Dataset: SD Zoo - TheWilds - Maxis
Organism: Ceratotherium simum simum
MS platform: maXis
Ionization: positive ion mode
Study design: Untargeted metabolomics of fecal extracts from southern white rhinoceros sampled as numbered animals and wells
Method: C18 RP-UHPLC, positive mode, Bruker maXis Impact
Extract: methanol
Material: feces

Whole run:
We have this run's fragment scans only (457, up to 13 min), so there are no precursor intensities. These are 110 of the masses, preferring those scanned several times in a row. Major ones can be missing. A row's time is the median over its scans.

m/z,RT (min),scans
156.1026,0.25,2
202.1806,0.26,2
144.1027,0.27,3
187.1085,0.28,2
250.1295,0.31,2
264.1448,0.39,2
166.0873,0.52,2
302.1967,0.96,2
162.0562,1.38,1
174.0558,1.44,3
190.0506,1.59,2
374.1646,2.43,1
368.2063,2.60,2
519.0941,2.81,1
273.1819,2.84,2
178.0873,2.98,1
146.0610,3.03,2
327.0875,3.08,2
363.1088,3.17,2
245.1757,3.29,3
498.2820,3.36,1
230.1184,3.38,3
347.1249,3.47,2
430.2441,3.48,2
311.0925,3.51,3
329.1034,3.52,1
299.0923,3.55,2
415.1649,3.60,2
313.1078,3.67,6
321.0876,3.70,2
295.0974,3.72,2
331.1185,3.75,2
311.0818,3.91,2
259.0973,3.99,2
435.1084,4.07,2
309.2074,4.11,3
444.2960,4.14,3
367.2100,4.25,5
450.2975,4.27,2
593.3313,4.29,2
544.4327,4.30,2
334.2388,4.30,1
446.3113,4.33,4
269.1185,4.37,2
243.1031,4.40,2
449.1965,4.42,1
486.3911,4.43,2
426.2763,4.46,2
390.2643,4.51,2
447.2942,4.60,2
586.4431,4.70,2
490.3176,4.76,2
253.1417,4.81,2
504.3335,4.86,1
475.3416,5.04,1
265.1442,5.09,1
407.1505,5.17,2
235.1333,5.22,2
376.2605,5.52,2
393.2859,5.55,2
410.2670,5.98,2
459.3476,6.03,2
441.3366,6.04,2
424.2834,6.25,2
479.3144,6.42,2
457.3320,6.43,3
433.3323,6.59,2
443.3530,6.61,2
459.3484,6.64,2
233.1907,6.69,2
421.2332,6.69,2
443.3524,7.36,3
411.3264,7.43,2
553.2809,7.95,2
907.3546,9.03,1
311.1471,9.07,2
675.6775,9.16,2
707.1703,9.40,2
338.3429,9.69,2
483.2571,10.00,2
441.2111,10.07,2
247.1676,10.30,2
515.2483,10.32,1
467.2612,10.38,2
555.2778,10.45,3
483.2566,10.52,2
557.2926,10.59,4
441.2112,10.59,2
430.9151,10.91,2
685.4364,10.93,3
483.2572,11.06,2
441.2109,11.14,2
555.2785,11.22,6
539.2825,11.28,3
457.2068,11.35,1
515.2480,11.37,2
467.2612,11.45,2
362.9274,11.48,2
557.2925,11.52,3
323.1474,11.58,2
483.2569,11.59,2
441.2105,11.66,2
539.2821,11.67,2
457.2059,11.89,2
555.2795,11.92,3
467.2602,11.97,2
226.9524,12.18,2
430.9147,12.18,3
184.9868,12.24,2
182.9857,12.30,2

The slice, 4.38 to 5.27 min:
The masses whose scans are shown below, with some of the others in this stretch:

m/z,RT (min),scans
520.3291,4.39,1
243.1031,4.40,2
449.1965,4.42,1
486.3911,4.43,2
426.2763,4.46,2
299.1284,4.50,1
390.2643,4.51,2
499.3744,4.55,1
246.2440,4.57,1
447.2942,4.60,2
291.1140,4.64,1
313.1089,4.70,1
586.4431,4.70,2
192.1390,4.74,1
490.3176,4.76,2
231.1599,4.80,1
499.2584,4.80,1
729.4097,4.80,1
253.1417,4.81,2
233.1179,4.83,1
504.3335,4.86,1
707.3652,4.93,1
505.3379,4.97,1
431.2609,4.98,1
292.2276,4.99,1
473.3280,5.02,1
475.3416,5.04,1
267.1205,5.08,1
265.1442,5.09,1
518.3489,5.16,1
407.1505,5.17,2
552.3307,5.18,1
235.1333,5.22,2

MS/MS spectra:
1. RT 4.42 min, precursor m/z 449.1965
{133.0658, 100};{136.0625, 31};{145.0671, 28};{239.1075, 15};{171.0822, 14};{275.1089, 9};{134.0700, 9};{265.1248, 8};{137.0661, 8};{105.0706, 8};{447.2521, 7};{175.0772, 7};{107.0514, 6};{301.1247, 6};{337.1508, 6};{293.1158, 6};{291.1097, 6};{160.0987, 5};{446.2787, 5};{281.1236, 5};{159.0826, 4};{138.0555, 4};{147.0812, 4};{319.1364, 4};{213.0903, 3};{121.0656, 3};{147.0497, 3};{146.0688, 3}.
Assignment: Ion C27H29O6+, likely [M+H]+ of C27H28O6; structure open. Estimated probability 0.84.
Fragment ions: m/z 301.1247 C21H17O2+; m/z 275.1089 C19H15O2+; m/z 265.1248 C18H17O2+; m/z 239.1075 C16H15O2+; m/z 175.0772 C11H11O2+; m/z 171.0822 C12H11O+; m/z 159.0826 C11H11O+; m/z 147.0812 C10H11O+; m/z 145.0671 C10H9O+; m/z 133.0658 C9H9O+; m/z 107.0514 C7H7O+; m/z 105.0706 C8H9+

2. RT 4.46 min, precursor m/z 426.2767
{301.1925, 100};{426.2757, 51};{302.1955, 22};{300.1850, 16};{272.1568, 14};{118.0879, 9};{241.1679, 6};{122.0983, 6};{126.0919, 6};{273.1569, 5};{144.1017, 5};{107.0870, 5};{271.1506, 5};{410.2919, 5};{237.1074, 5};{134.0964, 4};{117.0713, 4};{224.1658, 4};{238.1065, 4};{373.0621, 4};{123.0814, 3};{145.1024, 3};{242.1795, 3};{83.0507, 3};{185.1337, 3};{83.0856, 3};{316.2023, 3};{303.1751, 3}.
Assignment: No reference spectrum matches. Formula: undetermined. Small ions: 122.0983 C8H12N+, 118.0879 C5H12NO2+.

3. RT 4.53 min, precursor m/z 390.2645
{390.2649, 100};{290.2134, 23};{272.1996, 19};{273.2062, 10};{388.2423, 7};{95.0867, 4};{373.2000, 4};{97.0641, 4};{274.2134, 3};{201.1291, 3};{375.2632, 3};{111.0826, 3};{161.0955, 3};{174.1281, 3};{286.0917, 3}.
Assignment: Ion C23H36NO4+, likely [M+H]+ of C23H35NO4; structure open. Estimated probability 0.73.
Fragment ions: m/z 390.2649 C23H36NO4+ precursor; m/z 290.2134 C18H28NO2+; m/z 273.2062 C15H29O4+; m/z 201.1291 C14H17O+; m/z 174.1281 C12H16N+; m/z 111.0826 C7H11O+; m/z 97.0641 C6H9O+; m/z 95.0867 C7H11+

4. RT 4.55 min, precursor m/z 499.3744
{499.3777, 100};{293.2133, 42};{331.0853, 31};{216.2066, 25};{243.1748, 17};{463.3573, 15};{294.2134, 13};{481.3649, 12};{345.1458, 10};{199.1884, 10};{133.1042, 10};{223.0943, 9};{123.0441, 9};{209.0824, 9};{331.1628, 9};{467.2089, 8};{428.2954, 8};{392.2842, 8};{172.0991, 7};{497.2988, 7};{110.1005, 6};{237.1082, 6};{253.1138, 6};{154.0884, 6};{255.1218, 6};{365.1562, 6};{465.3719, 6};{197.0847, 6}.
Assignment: Ion formula C27H51N2O6+; adduct and structure open. This scan alone may not settle the call.

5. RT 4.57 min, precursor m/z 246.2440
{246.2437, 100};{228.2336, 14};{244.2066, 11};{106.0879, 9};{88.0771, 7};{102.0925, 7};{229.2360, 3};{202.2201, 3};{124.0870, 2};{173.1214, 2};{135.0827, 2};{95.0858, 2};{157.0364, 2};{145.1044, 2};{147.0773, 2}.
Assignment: Ion formula C14H32NO2+; adduct and structure open. Estimated probability 1.00.
Fragment ions: m/z 246.2437 C14H32NO2+ precursor; m/z 228.2336 C14H30NO+; m/z 202.2201 C12H28NO+; m/z 95.0858 C7H11+

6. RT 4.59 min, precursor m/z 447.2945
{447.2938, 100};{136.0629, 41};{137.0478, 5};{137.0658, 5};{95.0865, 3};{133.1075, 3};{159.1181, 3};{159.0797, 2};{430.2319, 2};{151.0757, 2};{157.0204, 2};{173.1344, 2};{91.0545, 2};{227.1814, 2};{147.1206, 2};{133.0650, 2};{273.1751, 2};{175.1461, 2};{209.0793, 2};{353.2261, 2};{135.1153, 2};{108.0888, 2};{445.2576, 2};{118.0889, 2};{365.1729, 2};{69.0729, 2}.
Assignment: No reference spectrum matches. Formula: undetermined. Small ions: 173.1344 C13H17+, 95.0865 C7H11+.

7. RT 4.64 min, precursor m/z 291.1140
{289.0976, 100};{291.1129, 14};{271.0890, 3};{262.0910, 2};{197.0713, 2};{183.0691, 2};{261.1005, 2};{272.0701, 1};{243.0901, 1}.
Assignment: Best ion formula, uncertain: C18H15N2O2+.

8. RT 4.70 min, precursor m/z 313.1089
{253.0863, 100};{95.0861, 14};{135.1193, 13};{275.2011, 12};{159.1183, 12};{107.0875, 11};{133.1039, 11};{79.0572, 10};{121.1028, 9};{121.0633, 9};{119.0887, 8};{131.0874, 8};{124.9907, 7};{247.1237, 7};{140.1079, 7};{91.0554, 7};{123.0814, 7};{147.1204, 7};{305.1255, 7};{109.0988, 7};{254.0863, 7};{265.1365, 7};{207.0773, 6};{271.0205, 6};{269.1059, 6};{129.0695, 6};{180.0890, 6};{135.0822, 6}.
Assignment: Ion C18H17O5+, likely [M+H]+ of C18H16O5; structure open. Estimated probability 0.78.
Fragment ions: m/z 253.0863 C16H13O3+; m/z 135.0822 C9H11O+; m/z 131.0874 C10H11+; m/z 129.0695 C10H9+; m/z 123.0814 C8H11O+; m/z 107.0875 C8H11+; m/z 95.0861 C7H11+; m/z 91.0554 C7H7+

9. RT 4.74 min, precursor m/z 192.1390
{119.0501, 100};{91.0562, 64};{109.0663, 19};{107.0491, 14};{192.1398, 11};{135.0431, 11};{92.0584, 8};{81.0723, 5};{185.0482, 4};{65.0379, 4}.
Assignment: Ion formula C12H18NO+; adduct and structure open. Estimated probability 1.00.
Fragment ions: m/z 192.1398 C12H18NO+ precursor; m/z 119.0501 C8H7O+; m/z 109.0663 C7H9O+; m/z 107.0491 C7H7O+; m/z 91.0562 C7H7+; m/z 65.0379 C5H5+

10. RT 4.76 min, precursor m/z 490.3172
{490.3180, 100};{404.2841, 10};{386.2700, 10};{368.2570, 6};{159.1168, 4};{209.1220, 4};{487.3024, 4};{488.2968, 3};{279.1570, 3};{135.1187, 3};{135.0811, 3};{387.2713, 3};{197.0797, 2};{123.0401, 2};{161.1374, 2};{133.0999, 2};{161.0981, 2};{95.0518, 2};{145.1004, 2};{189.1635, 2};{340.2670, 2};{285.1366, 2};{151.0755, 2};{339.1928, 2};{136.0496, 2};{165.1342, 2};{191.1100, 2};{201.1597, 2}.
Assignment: Best ion formula, uncertain: C28H44NO6+. This scan alone may not settle the call. Estimated probability 0.79.
Fragment ions: m/z 490.3180 C28H44NO6+ precursor; m/z 404.2841 C24H38NO4+; m/z 386.2700 C24H36NO3+; m/z 340.2670 C23H34NO+; m/z 285.1366 C14H21O6+; m/z 191.1100 C12H15O2+; m/z 189.1635 C14H21+; m/z 161.0981 C11H13O+; m/z 159.1168 C12H15+; m/z 151.0755 C9H11O2+; m/z 135.1187 C10H15+; m/z 135.0811 C9H11O+

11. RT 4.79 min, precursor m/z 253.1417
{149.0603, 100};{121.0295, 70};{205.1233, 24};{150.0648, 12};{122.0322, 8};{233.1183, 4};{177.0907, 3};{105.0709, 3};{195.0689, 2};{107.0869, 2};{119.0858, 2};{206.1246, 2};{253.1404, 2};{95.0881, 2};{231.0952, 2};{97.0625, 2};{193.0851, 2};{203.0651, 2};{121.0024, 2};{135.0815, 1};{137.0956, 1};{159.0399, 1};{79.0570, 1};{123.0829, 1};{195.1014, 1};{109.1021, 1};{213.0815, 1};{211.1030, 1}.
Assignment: Ion formula C12H22NaO4+; adduct and structure open. This ion alone may not settle the call.

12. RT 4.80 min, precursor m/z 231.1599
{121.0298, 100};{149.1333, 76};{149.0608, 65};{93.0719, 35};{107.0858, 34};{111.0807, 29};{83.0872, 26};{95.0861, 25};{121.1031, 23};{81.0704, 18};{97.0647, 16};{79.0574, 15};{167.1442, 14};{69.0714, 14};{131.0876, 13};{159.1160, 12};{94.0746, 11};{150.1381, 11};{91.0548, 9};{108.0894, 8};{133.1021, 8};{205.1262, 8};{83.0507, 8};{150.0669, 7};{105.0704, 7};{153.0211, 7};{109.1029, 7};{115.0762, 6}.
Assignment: Ion formula C12H23O4+; adduct and structure open. Estimated probability 1.00.
Fragment ions: m/z 167.1442 C11H19O+; m/z 149.1333 C11H17+; m/z 133.1021 C10H13+; m/z 131.0876 C10H11+; m/z 121.1031 C9H13+; m/z 115.0762 C6H11O2+; m/z 111.0807 C7H11O+; m/z 109.1029 C8H13+; m/z 107.0858 C8H11+; m/z 105.0704 C8H9+; m/z 97.0647 C6H9O+; m/z 95.0861 C7H11+; m/z 93.0719 C7H9+; m/z 91.0548 C7H7+; m/z 83.0872 C6H11+; m/z 83.0507 C5H7O+; m/z 81.0704 C6H9+; m/z 69.0714 C5H9+

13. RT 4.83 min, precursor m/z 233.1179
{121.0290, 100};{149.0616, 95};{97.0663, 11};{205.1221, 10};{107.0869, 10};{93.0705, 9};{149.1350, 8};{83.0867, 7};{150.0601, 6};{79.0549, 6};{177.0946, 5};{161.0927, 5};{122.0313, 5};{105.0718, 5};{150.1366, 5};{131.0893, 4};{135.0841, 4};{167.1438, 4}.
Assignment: Ion formula C14H17O3+; adduct and structure open. This scan alone may not settle the call. Estimated probability 0.97.
Fragment ions: m/z 205.1221 C13H17O2+; m/z 149.1350 C11H17+; m/z 149.0616 C9H9O2+; m/z 121.0290 C7H5O2+; m/z 107.0869 C8H11+; m/z 105.0718 C8H9+; m/z 97.0663 C6H9O+; m/z 93.0705 C7H9+; m/z 83.0867 C6H11+; m/z 79.0549 C6H7+

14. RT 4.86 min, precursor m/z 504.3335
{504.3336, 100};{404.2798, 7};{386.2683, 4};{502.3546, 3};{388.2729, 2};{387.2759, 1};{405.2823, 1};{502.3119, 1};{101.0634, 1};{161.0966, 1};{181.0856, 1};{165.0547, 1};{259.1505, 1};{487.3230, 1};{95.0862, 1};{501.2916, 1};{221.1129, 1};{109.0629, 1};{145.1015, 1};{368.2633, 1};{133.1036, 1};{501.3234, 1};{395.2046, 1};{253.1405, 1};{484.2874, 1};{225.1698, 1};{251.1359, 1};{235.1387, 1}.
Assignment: Best ion formula, uncertain: C29H46NO6+. This scan alone may not settle the call. Estimated probability 0.76.
Fragment ions: m/z 504.3336 C29H46NO6+ precursor; m/z 404.2798 C24H38NO4+; m/z 388.2729 C20H38NO6+; m/z 387.2759 C21H39O6+; m/z 368.2633 C24H34NO2+; m/z 259.1505 C20H19+; m/z 181.0856 C10H13O3+; m/z 165.0547 C9H9O3+; m/z 161.0966 C11H13O+; m/z 145.1015 C11H13+; m/z 133.1036 C10H13+; m/z 95.0862 C7H11+

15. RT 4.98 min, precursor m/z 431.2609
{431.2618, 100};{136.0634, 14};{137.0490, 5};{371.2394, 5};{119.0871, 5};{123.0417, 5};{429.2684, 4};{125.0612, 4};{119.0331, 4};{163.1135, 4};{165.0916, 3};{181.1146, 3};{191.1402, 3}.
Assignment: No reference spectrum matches. Formula: undetermined. Losses from the precursor: C2H4O2 to 371.2394. Small ions: 119.0871 C9H11+.

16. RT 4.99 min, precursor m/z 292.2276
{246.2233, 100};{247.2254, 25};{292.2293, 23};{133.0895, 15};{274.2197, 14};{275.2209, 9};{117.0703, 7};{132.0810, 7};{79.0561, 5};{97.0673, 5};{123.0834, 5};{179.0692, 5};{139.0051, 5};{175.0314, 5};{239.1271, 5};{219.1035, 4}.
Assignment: Ion C18H30NO2+, likely [M+H]+ of C18H29NO2; structure open. Estimated probability 0.95.
Fragment ions: m/z 292.2293 C18H30NO2+ precursor; m/z 274.2197 C18H28NO+; m/z 246.2233 C17H28N+; m/z 132.0810 C9H10N+; m/z 117.0703 C9H9+; m/z 79.0561 C6H7+

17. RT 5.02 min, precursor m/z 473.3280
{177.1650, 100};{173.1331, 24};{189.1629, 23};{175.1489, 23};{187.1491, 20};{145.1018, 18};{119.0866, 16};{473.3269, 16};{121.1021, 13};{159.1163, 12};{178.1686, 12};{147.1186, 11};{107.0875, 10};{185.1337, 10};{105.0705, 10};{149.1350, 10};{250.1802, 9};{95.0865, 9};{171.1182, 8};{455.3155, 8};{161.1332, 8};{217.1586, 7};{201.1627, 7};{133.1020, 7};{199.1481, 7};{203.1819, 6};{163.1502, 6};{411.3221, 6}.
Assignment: Ion formula C29H45O5+; adduct and structure open. Estimated probability 0.95.
Fragment ions: m/z 473.3269 C29H45O5+ precursor; m/z 455.3155 C29H43O4+; m/z 217.1586 C15H21O+; m/z 203.1819 C15H23+; m/z 199.1481 C15H19+; m/z 187.1491 C14H19+; m/z 185.1337 C14H17+; m/z 177.1650 C13H21+; m/z 175.1489 C13H19+; m/z 173.1331 C13H17+; m/z 171.1182 C13H15+; m/z 163.1502 C12H19+; m/z 161.1332 C12H17+; m/z 149.1350 C11H17+; m/z 147.1186 C11H15+; m/z 145.1018 C11H13+; m/z 133.1020 C10H13+; m/z 121.1021 C9H13+; m/z 119.0866 C9H11+; m/z 107.0875 C8H11+; m/z 105.0705 C8H9+; m/z 95.0865 C7H11+

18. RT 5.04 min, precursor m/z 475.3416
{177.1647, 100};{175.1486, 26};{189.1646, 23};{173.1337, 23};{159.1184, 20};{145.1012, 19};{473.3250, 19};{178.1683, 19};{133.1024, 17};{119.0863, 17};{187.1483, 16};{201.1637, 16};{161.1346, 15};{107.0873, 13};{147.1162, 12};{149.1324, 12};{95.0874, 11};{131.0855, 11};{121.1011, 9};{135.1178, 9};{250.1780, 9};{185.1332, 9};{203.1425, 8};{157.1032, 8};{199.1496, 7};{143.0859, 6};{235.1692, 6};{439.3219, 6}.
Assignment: Ion C29H47O5+, likely [M+H]+ of C29H46O5; structure open. Estimated probability 0.93.
Fragment ions: m/z 439.3219 C29H43O3+; m/z 235.1692 C15H23O2+; m/z 203.1425 C14H19O+; m/z 201.1637 C15H21+; m/z 199.1496 C15H19+; m/z 189.1646 C14H21+; m/z 187.1483 C14H19+; m/z 185.1332 C14H17+; m/z 177.1647 C13H21+; m/z 175.1486 C13H19+; m/z 173.1337 C13H17+; m/z 161.1346 C12H17+; m/z 159.1184 C12H15+; m/z 157.1032 C12H13+; m/z 149.1324 C11H17+; m/z 145.1012 C11H13+; m/z 143.0859 C11H11+; m/z 135.1178 C10H15+; m/z 133.1024 C10H13+; m/z 131.0855 C10H11+; m/z 121.1011 C9H13+; m/z 119.0863 C9H11+; m/z 107.0873 C8H11+; m/z 95.0874 C7H11+

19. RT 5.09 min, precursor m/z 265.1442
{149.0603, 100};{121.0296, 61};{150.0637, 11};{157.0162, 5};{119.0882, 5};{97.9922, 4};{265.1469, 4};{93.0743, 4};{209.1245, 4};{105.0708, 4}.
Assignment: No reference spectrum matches. Formula candidates: C15H21O4+ 0.44.

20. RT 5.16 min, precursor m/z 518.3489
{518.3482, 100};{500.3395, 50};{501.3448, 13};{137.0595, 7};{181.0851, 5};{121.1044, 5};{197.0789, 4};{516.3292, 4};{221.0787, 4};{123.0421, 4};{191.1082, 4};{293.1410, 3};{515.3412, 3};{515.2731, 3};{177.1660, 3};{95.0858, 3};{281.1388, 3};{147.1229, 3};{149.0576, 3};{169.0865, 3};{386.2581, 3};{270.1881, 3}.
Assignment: Best ion formula, uncertain: C30H48NO6+. This scan alone may not settle the call. Estimated probability 0.76.
Fragment ions: m/z 518.3482 C30H48NO6+ precursor; m/z 500.3395 C30H46NO5+; m/z 386.2581 C20H36NO6+; m/z 293.1410 C16H21O5+; m/z 281.1388 C15H21O5+; m/z 270.1881 C18H24NO+; m/z 191.1082 C12H15O2+; m/z 177.1660 C13H21+; m/z 169.0865 C9H13O3+; m/z 137.0595 C8H9O2+; m/z 95.0858 C7H11+

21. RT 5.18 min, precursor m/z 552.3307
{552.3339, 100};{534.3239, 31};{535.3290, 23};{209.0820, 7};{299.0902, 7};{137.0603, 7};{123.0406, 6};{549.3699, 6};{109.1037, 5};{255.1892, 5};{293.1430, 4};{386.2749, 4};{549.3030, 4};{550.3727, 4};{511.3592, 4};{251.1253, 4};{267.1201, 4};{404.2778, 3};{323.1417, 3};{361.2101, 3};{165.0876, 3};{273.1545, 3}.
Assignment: Best ion formula, uncertain: C33H46NO6+. This scan alone may not settle the call. Estimated probability 0.77.
Fragment ions: m/z 552.3339 C33H46NO6+ precursor; m/z 534.3239 C33H44NO5+; m/z 386.2749 C24H36NO3+; m/z 267.1201 C21H15+; m/z 209.0820 C11H13O4+; m/z 137.0603 C8H9O2+; m/z 109.1037 C8H13+

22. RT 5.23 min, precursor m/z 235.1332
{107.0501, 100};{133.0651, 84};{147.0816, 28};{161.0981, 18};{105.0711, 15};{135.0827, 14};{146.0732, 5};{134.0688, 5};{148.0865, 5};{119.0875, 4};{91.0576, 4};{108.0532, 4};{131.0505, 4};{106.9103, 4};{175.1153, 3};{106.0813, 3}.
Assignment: Ion formula C14H19O3+; adduct and structure open. Estimated probability 1.00.
Fragment ions: m/z 161.0981 C11H13O+; m/z 147.0816 C10H11O+; m/z 135.0827 C9H11O+; m/z 133.0651 C9H9O+; m/z 119.0875 C9H11+; m/z 107.0501 C7H7O+; m/z 105.0711 C8H9+

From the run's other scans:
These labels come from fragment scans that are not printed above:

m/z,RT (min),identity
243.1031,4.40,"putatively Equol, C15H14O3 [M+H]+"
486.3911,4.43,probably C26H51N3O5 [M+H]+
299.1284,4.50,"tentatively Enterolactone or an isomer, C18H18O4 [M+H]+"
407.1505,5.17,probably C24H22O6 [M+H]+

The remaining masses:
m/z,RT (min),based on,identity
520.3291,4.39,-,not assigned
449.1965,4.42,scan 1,probably C27H28O6 [M+H]+
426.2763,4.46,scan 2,not assigned
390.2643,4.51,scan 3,probably C23H35NO4 [M+H]+
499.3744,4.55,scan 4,probably C27H51N2O6+
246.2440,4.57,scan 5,C14H32NO2+
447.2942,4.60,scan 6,not assigned
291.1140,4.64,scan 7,tentatively C18H15N2O2+
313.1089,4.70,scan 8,probably C18H16O5 [M+H]+
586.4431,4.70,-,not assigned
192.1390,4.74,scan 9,C12H18NO+
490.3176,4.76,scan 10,tentatively C28H44NO6+
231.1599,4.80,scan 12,C12H23O4+
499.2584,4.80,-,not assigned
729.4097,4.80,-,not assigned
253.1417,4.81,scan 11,probably C12H22NaO4+
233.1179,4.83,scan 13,probably C14H17O3+
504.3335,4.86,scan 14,tentatively C29H46NO6+
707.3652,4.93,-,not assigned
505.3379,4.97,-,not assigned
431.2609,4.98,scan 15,not assigned
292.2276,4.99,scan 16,probably C18H29NO2 [M+H]+
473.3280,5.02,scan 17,C29H45O5+
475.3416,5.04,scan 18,probably C29H46O5 [M+H]+
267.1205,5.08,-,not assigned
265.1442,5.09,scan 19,not assigned
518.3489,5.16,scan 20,tentatively C30H48NO6+
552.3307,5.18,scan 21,tentatively C33H46NO6+
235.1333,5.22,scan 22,C14H19O3+